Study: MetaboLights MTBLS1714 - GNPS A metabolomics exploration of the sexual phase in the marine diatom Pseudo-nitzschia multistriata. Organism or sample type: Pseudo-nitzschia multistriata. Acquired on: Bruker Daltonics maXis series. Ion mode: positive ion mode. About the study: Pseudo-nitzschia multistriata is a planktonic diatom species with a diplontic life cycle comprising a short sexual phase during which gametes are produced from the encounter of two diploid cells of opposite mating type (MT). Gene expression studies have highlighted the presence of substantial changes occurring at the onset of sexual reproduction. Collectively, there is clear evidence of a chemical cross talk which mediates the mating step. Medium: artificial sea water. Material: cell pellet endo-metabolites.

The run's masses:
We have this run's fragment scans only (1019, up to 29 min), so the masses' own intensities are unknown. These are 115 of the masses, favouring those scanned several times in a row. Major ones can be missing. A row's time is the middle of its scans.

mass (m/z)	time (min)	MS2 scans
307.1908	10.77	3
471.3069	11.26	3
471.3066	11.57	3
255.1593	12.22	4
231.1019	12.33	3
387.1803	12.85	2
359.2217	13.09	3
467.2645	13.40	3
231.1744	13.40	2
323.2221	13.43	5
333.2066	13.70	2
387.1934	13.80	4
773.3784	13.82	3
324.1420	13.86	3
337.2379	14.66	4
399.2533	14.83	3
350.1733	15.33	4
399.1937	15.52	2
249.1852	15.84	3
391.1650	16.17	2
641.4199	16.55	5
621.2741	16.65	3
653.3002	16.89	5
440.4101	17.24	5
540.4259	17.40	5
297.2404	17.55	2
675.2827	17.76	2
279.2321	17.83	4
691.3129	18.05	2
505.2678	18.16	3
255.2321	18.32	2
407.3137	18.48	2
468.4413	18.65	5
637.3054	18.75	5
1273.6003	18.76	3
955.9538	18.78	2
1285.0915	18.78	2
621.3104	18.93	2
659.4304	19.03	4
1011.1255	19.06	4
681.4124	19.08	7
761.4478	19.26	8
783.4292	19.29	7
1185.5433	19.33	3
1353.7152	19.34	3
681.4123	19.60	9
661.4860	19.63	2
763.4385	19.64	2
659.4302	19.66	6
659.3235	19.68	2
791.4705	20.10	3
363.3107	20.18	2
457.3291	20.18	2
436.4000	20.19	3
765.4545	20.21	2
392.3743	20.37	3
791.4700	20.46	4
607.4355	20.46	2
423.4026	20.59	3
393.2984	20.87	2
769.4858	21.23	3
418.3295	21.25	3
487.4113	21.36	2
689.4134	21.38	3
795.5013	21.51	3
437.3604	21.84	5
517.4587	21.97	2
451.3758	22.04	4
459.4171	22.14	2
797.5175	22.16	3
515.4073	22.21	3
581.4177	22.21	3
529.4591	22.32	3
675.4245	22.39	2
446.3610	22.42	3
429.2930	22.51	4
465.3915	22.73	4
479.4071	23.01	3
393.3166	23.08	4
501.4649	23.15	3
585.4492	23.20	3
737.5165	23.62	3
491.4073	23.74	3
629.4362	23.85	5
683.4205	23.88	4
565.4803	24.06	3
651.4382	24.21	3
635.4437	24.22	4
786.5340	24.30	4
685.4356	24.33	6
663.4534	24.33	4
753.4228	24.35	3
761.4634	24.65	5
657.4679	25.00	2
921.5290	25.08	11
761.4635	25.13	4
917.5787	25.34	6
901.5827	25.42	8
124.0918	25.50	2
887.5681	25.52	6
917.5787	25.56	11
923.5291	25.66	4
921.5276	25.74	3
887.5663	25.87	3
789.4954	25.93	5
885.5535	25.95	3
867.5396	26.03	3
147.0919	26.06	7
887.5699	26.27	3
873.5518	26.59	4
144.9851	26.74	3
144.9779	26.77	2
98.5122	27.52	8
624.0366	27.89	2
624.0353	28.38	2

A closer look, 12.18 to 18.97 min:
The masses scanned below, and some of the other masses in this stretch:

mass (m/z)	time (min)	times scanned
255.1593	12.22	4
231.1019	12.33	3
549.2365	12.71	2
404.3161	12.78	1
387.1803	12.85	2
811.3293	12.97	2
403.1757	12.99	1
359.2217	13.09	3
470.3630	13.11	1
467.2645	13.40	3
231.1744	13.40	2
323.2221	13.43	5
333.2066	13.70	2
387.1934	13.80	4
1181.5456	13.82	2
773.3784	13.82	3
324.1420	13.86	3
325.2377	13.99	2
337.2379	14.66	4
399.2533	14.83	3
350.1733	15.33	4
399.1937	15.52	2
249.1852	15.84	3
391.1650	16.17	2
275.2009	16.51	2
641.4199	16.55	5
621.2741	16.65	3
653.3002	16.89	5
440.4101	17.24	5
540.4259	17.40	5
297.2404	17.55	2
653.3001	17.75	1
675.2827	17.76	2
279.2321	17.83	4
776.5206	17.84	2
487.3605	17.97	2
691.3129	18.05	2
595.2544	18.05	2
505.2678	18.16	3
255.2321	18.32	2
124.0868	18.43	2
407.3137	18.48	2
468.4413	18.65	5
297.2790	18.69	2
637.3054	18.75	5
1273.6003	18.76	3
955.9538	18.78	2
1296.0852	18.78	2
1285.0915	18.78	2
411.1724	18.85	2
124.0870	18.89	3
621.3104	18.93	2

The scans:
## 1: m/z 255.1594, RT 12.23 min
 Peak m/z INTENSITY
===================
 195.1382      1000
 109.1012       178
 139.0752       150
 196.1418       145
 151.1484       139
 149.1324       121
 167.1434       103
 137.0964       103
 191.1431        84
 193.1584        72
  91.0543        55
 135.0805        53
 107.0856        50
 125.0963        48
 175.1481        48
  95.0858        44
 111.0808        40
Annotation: Ion formula C14H23O4+; adduct and structure open.
Peak formulas, by exact mass: 91.0543 = C7H7+ | 95.0858 = C7H11+ | 107.0856 = C8H11+ | 109.1012 = C8H13+ | 111.0808 = C7H11O+ | 125.0963 = C8H13O+ | 135.0805 = C9H11O+ | 137.0964 = C9H13O+ | 139.0752 = C8H11O2+ | 149.1324 = C11H17+ | 151.1484 = C11H19+ | 167.1434 = C11H19O+ loss of C3H4O3 | 175.1481 = C13H19+ loss of CH4O4 | 191.1431 = C13H19O+ loss of CH2O2 + H2O | 193.1584 = C13H21O+ loss of CH2O3 | 195.1382 = C12H19O2+ loss of C2H4O2

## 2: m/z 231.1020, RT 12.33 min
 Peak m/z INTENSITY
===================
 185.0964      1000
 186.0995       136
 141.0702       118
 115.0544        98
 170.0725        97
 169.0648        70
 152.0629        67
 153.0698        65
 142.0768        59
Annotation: C14H15O3+; most likely C14H14O3 as [M+H]+. No structure assigned. Class: Naphthalenes.
Peak formulas, by exact mass: 115.0544 = C9H7+ | 141.0702 = C11H9+ loss of C3H6O3 | 153.0698 = C12H9+ loss of C2H6O3 | 169.0648 = C12H9O+ loss of C2H6O2 | 185.0964 = C13H13O+ loss of CH2O2

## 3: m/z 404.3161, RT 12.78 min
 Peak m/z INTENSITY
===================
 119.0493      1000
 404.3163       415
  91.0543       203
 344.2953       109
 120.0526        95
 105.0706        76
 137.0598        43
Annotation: Ion formula C25H42NO3+; adduct and structure open.
Peak formulas, by exact mass: 91.0543 = C7H7+ | 105.0706 = C8H9+ | 119.0493 = C8H7O+ | 137.0598 = C8H9O2+ | 344.2953 = C23H38NO+ loss of C2H4O2 | 404.3163 = C25H42NO3+ precursor

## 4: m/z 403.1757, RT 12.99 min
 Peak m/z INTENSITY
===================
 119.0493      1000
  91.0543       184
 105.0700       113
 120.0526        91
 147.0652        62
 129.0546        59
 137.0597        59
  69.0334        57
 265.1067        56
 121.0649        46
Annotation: C22H27O7+; most likely C22H26O7 as [M+H]+. No structure assigned.
Possible structures for C22H26O7 [M+H]+ (probability): 6% Cc1ccc(C2OC3COC(c4ccc(CO)cc4)OC3C(C(O)CO)O2)cc1 (in silico) | 4% Cc1ccc(C2OCC3OC(c4ccc(CO)cc4)OC(C(O)CO)C3O2)cc1 (in silico) | 4% Cc1ccc(C(=O)OCC(O)C(O)C(O)C2COC(c3ccc(C)cc3)O2)cc1 (in silico) | 86% something else
Peak formulas, by exact mass: 69.0334 = C4H5O+ | 91.0543 = C7H7+ | 105.0700 = C8H9+ | 119.0493 = C8H7O+ | 121.0649 = C8H9O+ | 129.0546 = C6H9O3+ | 137.0597 = C8H9O2+ | 147.0652 = C6H11O4+ | 265.1067 = C14H17O5+

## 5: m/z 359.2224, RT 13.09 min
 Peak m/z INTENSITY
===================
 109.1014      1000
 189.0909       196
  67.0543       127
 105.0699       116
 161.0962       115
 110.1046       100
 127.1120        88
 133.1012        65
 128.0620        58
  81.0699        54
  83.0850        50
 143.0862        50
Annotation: Ion formula C22H31O4+; adduct and structure open.
Peak formulas, by exact mass: 67.0543 = C5H7+ | 81.0699 = C6H9+ | 83.0850 = C6H11+ | 105.0699 = C8H9+ | 109.1014 = C8H13+ | 127.1120 = C8H15O+ | 133.1012 = C10H13+ | 143.0862 = C11H11+ | 161.0962 = C11H13O+ | 189.0909 = C12H13O2+

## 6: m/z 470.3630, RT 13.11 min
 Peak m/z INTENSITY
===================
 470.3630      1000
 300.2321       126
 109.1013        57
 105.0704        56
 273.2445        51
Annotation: Ion formula C30H48NO3+; adduct and structure open.
Possible structures for C30H44O3 [M+NH4]+ (probability): 12% Melliferone, CC1(C)CCC23CCC4(C)C5(C)CCC6C(C)(C)C(=O)CCC6(C)C5C=CC4(OC2=O)C3C1 | 88% something else
Peak formulas, by exact mass: 105.0704 = C8H9+ | 109.1013 = C8H13+ | 273.2445 = C19H31N+• | 300.2321 = C20H30NO+ | 470.3630 = C30H48NO3+ precursor

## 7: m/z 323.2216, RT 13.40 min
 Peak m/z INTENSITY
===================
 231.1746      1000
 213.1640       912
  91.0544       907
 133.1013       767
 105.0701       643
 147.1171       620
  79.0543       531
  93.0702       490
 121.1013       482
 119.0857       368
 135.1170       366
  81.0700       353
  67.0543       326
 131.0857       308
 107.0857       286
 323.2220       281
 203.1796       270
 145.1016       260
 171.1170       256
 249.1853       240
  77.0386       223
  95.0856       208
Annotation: Ion formula C19H31O4+; adduct and structure open.
Peak formulas, by exact mass: 67.0543 = C5H7+ | 77.0386 = C6H5+ | 79.0543 = C6H7+ | 81.0700 = C6H9+ | 91.0544 = C7H7+ | 93.0702 = C7H9+ | 95.0856 = C7H11+ | 105.0701 = C8H9+ | 107.0857 = C8H11+ | 119.0857 = C9H11+ | 121.1013 = C9H13+ | 131.0857 = C10H11+ | 133.1013 = C10H13+ | 135.1170 = C10H15+ | 145.1016 = C11H13+ | 147.1171 = C11H15+ | 171.1170 = C13H15+ | 203.1796 = C15H23+ | 213.1640 = C16H21+ | 231.1746 = C16H23O+ loss of C3H8O3 | 249.1853 = C16H25O2+ loss of C3H6O2 | 323.2220 = C19H31O4+ precursor

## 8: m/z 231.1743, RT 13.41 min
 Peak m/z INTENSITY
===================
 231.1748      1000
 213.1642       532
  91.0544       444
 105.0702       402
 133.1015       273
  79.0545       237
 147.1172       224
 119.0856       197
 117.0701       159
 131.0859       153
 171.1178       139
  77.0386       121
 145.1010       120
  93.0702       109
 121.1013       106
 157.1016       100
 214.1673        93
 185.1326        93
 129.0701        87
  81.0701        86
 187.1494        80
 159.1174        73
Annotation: Ion formula C16H23O+; adduct and structure open.
Peak formulas, by exact mass: 77.0386 = C6H5+ | 79.0545 = C6H7+ | 81.0701 = C6H9+ | 91.0544 = C7H7+ | 93.0702 = C7H9+ | 105.0702 = C8H9+ | 117.0701 = C9H9+ | 119.0856 = C9H11+ | 121.1013 = C9H13+ | 129.0701 = C10H9+ | 131.0859 = C10H11+ | 133.1015 = C10H13+ loss of C6H10O | 145.1010 = C11H13+ loss of C5H10O | 147.1172 = C11H15+ loss of C5H8O | 157.1016 = C12H13+ loss of C4H10O | 159.1174 = C12H15+ loss of C4H8O | 171.1178 = C13H15+ loss of C3H8O | 185.1326 = C14H17+ loss of C2H6O | 187.1494 = C14H19+ loss of C2H4O | 213.1642 = C16H21+ loss of H2O | 231.1748 = C16H23O+ precursor

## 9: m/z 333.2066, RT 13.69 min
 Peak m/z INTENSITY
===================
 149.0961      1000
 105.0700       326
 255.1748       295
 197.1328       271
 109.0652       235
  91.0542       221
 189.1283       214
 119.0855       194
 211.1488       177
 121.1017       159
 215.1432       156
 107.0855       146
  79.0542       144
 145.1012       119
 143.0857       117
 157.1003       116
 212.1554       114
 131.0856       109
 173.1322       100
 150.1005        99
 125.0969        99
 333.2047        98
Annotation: Ion formula C20H29O4+; adduct and structure open.
Peak formulas, by exact mass: 79.0542 = C6H7+ | 91.0542 = C7H7+ | 105.0700 = C8H9+ | 107.0855 = C8H11+ | 109.0652 = C7H9O+ | 119.0855 = C9H11+ | 121.1017 = C9H13+ | 125.0969 = C8H13O+ | 131.0856 = C10H11+ | 143.0857 = C11H11+ | 145.1012 = C11H13+ | 149.0961 = C10H13O+ | 173.1322 = C13H17+ | 189.1283 = C13H17O+ | 197.1328 = C15H17+ | 211.1488 = C16H19+ | 212.1554 = C16H20+• | 215.1432 = C15H19O+ | 255.1748 = C18H23O+ loss of C2H6O3 | 333.2047 = C20H29O4+ precursor

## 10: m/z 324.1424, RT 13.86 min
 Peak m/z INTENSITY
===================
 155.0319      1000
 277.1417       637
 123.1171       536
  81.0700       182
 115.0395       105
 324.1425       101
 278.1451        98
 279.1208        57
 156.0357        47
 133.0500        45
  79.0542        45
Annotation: C14H23NNaO6+; most likely C14H23NO6 as [M+Na]+. No structure assigned. Class: Fatty Acyls.
Peak formulas, by exact mass: 79.0542 = C6H7+ | 81.0700 = C6H9+ | 115.0395 = C5H7O3+ | 123.1171 = C9H15+ | 133.0500 = C5H9O4+ | 155.0319 = C5H8NaO4+ | 279.1208 = C13H20NaO5+ loss of CH3NO | 324.1425 = C14H23NNaO6+ precursor

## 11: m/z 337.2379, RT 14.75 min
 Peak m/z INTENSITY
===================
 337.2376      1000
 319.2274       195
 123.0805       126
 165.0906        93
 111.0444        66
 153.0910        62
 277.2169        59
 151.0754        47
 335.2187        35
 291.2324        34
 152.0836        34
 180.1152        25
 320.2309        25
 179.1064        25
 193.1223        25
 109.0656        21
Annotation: C20H33O4+; most likely C20H32O4 as [M+H]+. No structure assigned.
Peak formulas, by exact mass: 109.0656 = C7H9O+ | 111.0444 = C6H7O2+ | 123.0805 = C8H11O+ | 151.0754 = C9H11O2+ | 152.0836 = C9H12O2+• | 153.0910 = C9H13O2+ | 165.0906 = C10H13O2+ | 179.1064 = C11H15O2+ | 180.1152 = C11H16O2+• | 193.1223 = C12H17O2+ | 277.2169 = C18H29O2+ loss of C2H4O2 | 291.2324 = C19H31O2+ loss of CH2O2 | 319.2274 = C20H31O3+ loss of H2O | 337.2376 = C20H33O4+ precursor

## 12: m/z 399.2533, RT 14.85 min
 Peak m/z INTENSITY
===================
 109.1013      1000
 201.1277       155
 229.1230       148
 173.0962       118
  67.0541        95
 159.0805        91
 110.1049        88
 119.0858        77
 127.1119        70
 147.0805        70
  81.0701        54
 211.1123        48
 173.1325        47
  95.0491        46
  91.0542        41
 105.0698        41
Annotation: Ion formula C25H35O4+; adduct and structure open. Class: Prenol lipids.
Peak formulas, by exact mass: 67.0541 = C5H7+ | 81.0701 = C6H9+ | 91.0542 = C7H7+ | 95.0491 = C6H7O+ | 105.0698 = C8H9+ | 109.1013 = C8H13+ | 119.0858 = C9H11+ | 127.1119 = C8H15O+ | 147.0805 = C10H11O+ | 159.0805 = C11H11O+ | 173.0962 = C12H13O+ | 173.1325 = C13H17+ | 201.1277 = C14H17O+ | 211.1123 = C15H15O+ | 229.1230 = C15H17O2+

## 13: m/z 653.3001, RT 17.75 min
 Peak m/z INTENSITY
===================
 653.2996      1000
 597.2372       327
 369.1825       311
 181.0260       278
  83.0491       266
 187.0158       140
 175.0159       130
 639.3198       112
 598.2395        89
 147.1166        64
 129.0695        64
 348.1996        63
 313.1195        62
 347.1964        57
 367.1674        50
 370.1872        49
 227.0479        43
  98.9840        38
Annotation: Tentative composition C33H51O9P2+.
Peak formulas, by exact mass: 83.0491 = C5H7O+ | 98.9840 = H4O4P+ | 129.0695 = C10H9+ | 147.1166 = C11H15+ | 175.0159 = C6H8O4P+ | 181.0260 = C5H10O5P+ | 187.0158 = C7H8O4P+ | 227.0479 = C10H12O4P+ | 313.1195 = C15H22O5P+ | 367.1674 = C19H28O5P+ | 369.1825 = C19H30O5P+ | 597.2372 = C29H43O9P2+ loss of C4H8 | 653.2996 = C33H51O9P2+ precursor

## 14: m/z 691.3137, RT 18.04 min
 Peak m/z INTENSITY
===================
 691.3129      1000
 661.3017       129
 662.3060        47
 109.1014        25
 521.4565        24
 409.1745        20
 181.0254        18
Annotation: Precursor loses CH2O to 661.3017. Small ions: 109.1014 C8H13+. No formula scored well. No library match.

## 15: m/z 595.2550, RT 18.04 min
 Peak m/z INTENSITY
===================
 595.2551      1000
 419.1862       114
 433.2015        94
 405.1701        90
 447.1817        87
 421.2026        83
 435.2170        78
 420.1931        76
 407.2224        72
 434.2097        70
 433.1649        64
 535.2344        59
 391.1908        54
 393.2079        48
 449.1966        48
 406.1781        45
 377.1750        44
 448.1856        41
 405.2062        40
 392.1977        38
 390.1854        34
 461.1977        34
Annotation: Tentative composition C34H35N4O6+.
Possible structures for C34H34N4O6 [M+H]+ (probability): 19% COC(=O)CCC1=C(C)c2cc3[nH]c(cc4nc(cc5[nH]c(cc1n2)c(CCC(=O)OC)c5C)C(C=O)=C4C)c(C=O)c3C | 81% something else
Peak formulas, by exact mass: 390.1854 = C28H24NO+ | 392.1977 = C23H26N3O3+ | 420.1931 = C24H26N3O4+ | 535.2344 = C32H31N4O4+ loss of C2H4O2 | 595.2551 = C34H35N4O6+ precursor

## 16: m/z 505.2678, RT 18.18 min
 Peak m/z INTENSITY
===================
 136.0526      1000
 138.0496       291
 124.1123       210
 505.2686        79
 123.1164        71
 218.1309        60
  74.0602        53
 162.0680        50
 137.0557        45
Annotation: Small ions: 124.1123 C8H14N+, 123.1164 C9H15+, 74.0602 C3H8NO+. No formula scored well. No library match.

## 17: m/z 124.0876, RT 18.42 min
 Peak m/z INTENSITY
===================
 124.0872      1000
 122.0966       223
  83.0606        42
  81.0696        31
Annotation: C6H10N3+; most likely C6H9N3 as [M+H]+. No structure assigned.

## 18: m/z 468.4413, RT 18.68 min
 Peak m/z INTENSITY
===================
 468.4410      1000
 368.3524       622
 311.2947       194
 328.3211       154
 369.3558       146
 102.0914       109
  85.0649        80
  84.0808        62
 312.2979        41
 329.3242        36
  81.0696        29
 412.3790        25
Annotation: Tentatively CCCCCCCCCCCCCCCCCC(=O)OCCN1C(C)(C)CC(O)CC1(C)C or a related isomer (C29H57NO3, [M+H]+).
Peak formulas, by exact mass: 81.0696 = C6H9+ | 84.0808 = C5H10N+ | 85.0649 = C5H9O+ | 102.0914 = C5H12NO+ | 311.2947 = C20H39O2+ | 328.3211 = C20H42NO2+ | 368.3524 = C23H46NO2+ | 412.3790 = C25H50NO3+ loss of C4H8 | 468.4410 = C29H58NO3+ precursor

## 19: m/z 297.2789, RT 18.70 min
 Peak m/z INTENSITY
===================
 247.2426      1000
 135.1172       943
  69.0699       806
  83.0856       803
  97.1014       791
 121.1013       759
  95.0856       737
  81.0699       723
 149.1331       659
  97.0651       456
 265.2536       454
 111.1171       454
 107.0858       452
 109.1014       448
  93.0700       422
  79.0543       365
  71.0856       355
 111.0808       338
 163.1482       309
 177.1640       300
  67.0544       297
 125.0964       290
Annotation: A weak lead: FA 18:1 methyl ester, C19H36O2, [M+H]+.
Peak formulas, by exact mass: 67.0544 = C5H7+ | 69.0699 = C5H9+ | 71.0856 = C5H11+ | 79.0543 = C6H7+ | 81.0699 = C6H9+ | 83.0856 = C6H11+ | 93.0700 = C7H9+ | 95.0856 = C7H11+ | 97.0651 = C6H9O+ | 97.1014 = C7H13+ | 107.0858 = C8H11+ | 109.1014 = C8H13+ | 111.0808 = C7H11O+ | 111.1171 = C8H15+ | 121.1013 = C9H13+ | 125.0964 = C8H13O+ | 135.1172 = C10H15+ | 149.1331 = C11H17+ | 163.1482 = C12H19+ | 247.2426 = C18H31+ | 265.2536 = C18H33O+ loss of CH4O

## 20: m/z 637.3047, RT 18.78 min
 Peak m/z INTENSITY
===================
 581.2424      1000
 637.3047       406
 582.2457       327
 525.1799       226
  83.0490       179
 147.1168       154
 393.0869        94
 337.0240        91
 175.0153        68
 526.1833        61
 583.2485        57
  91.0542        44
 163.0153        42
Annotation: Tentative composition C33H51O8P2+.
Possible structures for C33H50O8P2 [M+H]+ (probability): 48% CC(C)(C)c1ccc(OP2(=O)OCC3(CO2)COP(=O)(Oc2ccc(C(C)(C)C)cc2C(C)(C)C)OC3)c(C(C)(C)C)c1 | 52% something else
Peak formulas, by exact mass: 83.0490 = C5H7O+ | 91.0542 = C7H7+ | 147.1168 = C11H15+ | 163.0153 = C5H8O4P+ | 175.0153 = C6H8O4P+ | 337.0240 = C11H15O8P2+ | 393.0869 = C15H23O8P2+ | 525.1799 = C25H35O8P2+ | 581.2424 = C29H43O8P2+ loss of C4H8 | 637.3047 = C33H51O8P2+ precursor

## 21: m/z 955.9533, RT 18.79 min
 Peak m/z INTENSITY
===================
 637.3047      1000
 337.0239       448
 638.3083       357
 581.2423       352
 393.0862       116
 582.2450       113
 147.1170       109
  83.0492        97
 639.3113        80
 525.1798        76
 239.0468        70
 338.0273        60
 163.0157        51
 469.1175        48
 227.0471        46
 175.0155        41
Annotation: Small ions: 147.1170 C11H15+, 83.0492 C5H7O+. No formula scored well. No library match.

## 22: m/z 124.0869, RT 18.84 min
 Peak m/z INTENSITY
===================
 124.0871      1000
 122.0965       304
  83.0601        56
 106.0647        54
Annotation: Tentative composition C6H10N3+. A better scan would help confirm this.

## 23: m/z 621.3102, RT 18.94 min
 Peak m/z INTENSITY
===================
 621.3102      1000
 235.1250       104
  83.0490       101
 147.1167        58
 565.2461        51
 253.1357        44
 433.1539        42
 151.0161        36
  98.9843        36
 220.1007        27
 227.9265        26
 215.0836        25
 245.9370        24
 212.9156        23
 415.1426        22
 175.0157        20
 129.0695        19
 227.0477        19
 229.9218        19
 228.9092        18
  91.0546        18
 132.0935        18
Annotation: Precursor loses C4H8 to 565.2461. Small ions: 147.1167 C11H15+, 129.0695 C10H9+, 91.0546 C7H7+. No formula scored well. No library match.

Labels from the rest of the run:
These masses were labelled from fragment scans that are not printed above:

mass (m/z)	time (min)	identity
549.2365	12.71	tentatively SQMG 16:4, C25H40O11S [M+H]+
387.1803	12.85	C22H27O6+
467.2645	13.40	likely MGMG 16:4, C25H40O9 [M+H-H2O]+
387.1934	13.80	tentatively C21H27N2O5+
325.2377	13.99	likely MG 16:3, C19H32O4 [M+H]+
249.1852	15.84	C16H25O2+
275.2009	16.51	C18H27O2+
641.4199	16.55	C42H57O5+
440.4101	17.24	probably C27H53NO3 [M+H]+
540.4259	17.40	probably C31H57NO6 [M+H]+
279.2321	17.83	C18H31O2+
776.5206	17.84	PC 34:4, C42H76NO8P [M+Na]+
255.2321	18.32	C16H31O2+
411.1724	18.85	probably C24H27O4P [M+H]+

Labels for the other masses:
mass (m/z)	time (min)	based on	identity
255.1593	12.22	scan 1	C14H23O4+
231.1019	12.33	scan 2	probably C14H14O3 [M+H]+
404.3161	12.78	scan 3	C25H42NO3+
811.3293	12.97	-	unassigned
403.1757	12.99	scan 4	probably C22H26O7 [M+H]+
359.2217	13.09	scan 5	C22H31O4+
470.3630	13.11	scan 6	C30H48NO3+
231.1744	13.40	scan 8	C16H23O+
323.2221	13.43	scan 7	C19H31O4+
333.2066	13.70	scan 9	C20H29O4+
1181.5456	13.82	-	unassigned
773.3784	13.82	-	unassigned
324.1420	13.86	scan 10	probably C14H23NO6 [M+Na]+
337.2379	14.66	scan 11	probably C20H32O4 [M+H]+
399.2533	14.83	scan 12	C25H35O4+
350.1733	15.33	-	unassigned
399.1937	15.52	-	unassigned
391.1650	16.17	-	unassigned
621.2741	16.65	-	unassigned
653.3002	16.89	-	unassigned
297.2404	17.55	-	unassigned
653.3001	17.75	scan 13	tentatively C33H51O9P2+
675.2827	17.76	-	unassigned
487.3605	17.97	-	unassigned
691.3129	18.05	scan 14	unassigned
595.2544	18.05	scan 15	tentatively C34H35N4O6+
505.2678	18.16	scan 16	unassigned
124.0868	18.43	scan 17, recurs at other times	probably C6H9N3 [M+H]+ (perhaps background, or a peak's tail)
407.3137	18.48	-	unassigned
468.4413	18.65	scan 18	tentatively CCCCCCCCCCCCCCCCCC(=O)OCCN1C(C)(C)CC(O)CC1(C)C or an isomer, C29H57NO3 [M+H]+, usually a lab contaminant
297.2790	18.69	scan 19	tentatively FA 18:1 methyl ester, C19H36O2 [M+H]+
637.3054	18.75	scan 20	tentatively C33H51O8P2+
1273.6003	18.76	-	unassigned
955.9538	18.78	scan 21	unassigned
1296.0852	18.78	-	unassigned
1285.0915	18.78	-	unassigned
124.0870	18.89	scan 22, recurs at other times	tentatively C6H10N3+ (perhaps background, or a peak's tail)
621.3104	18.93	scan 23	unassigned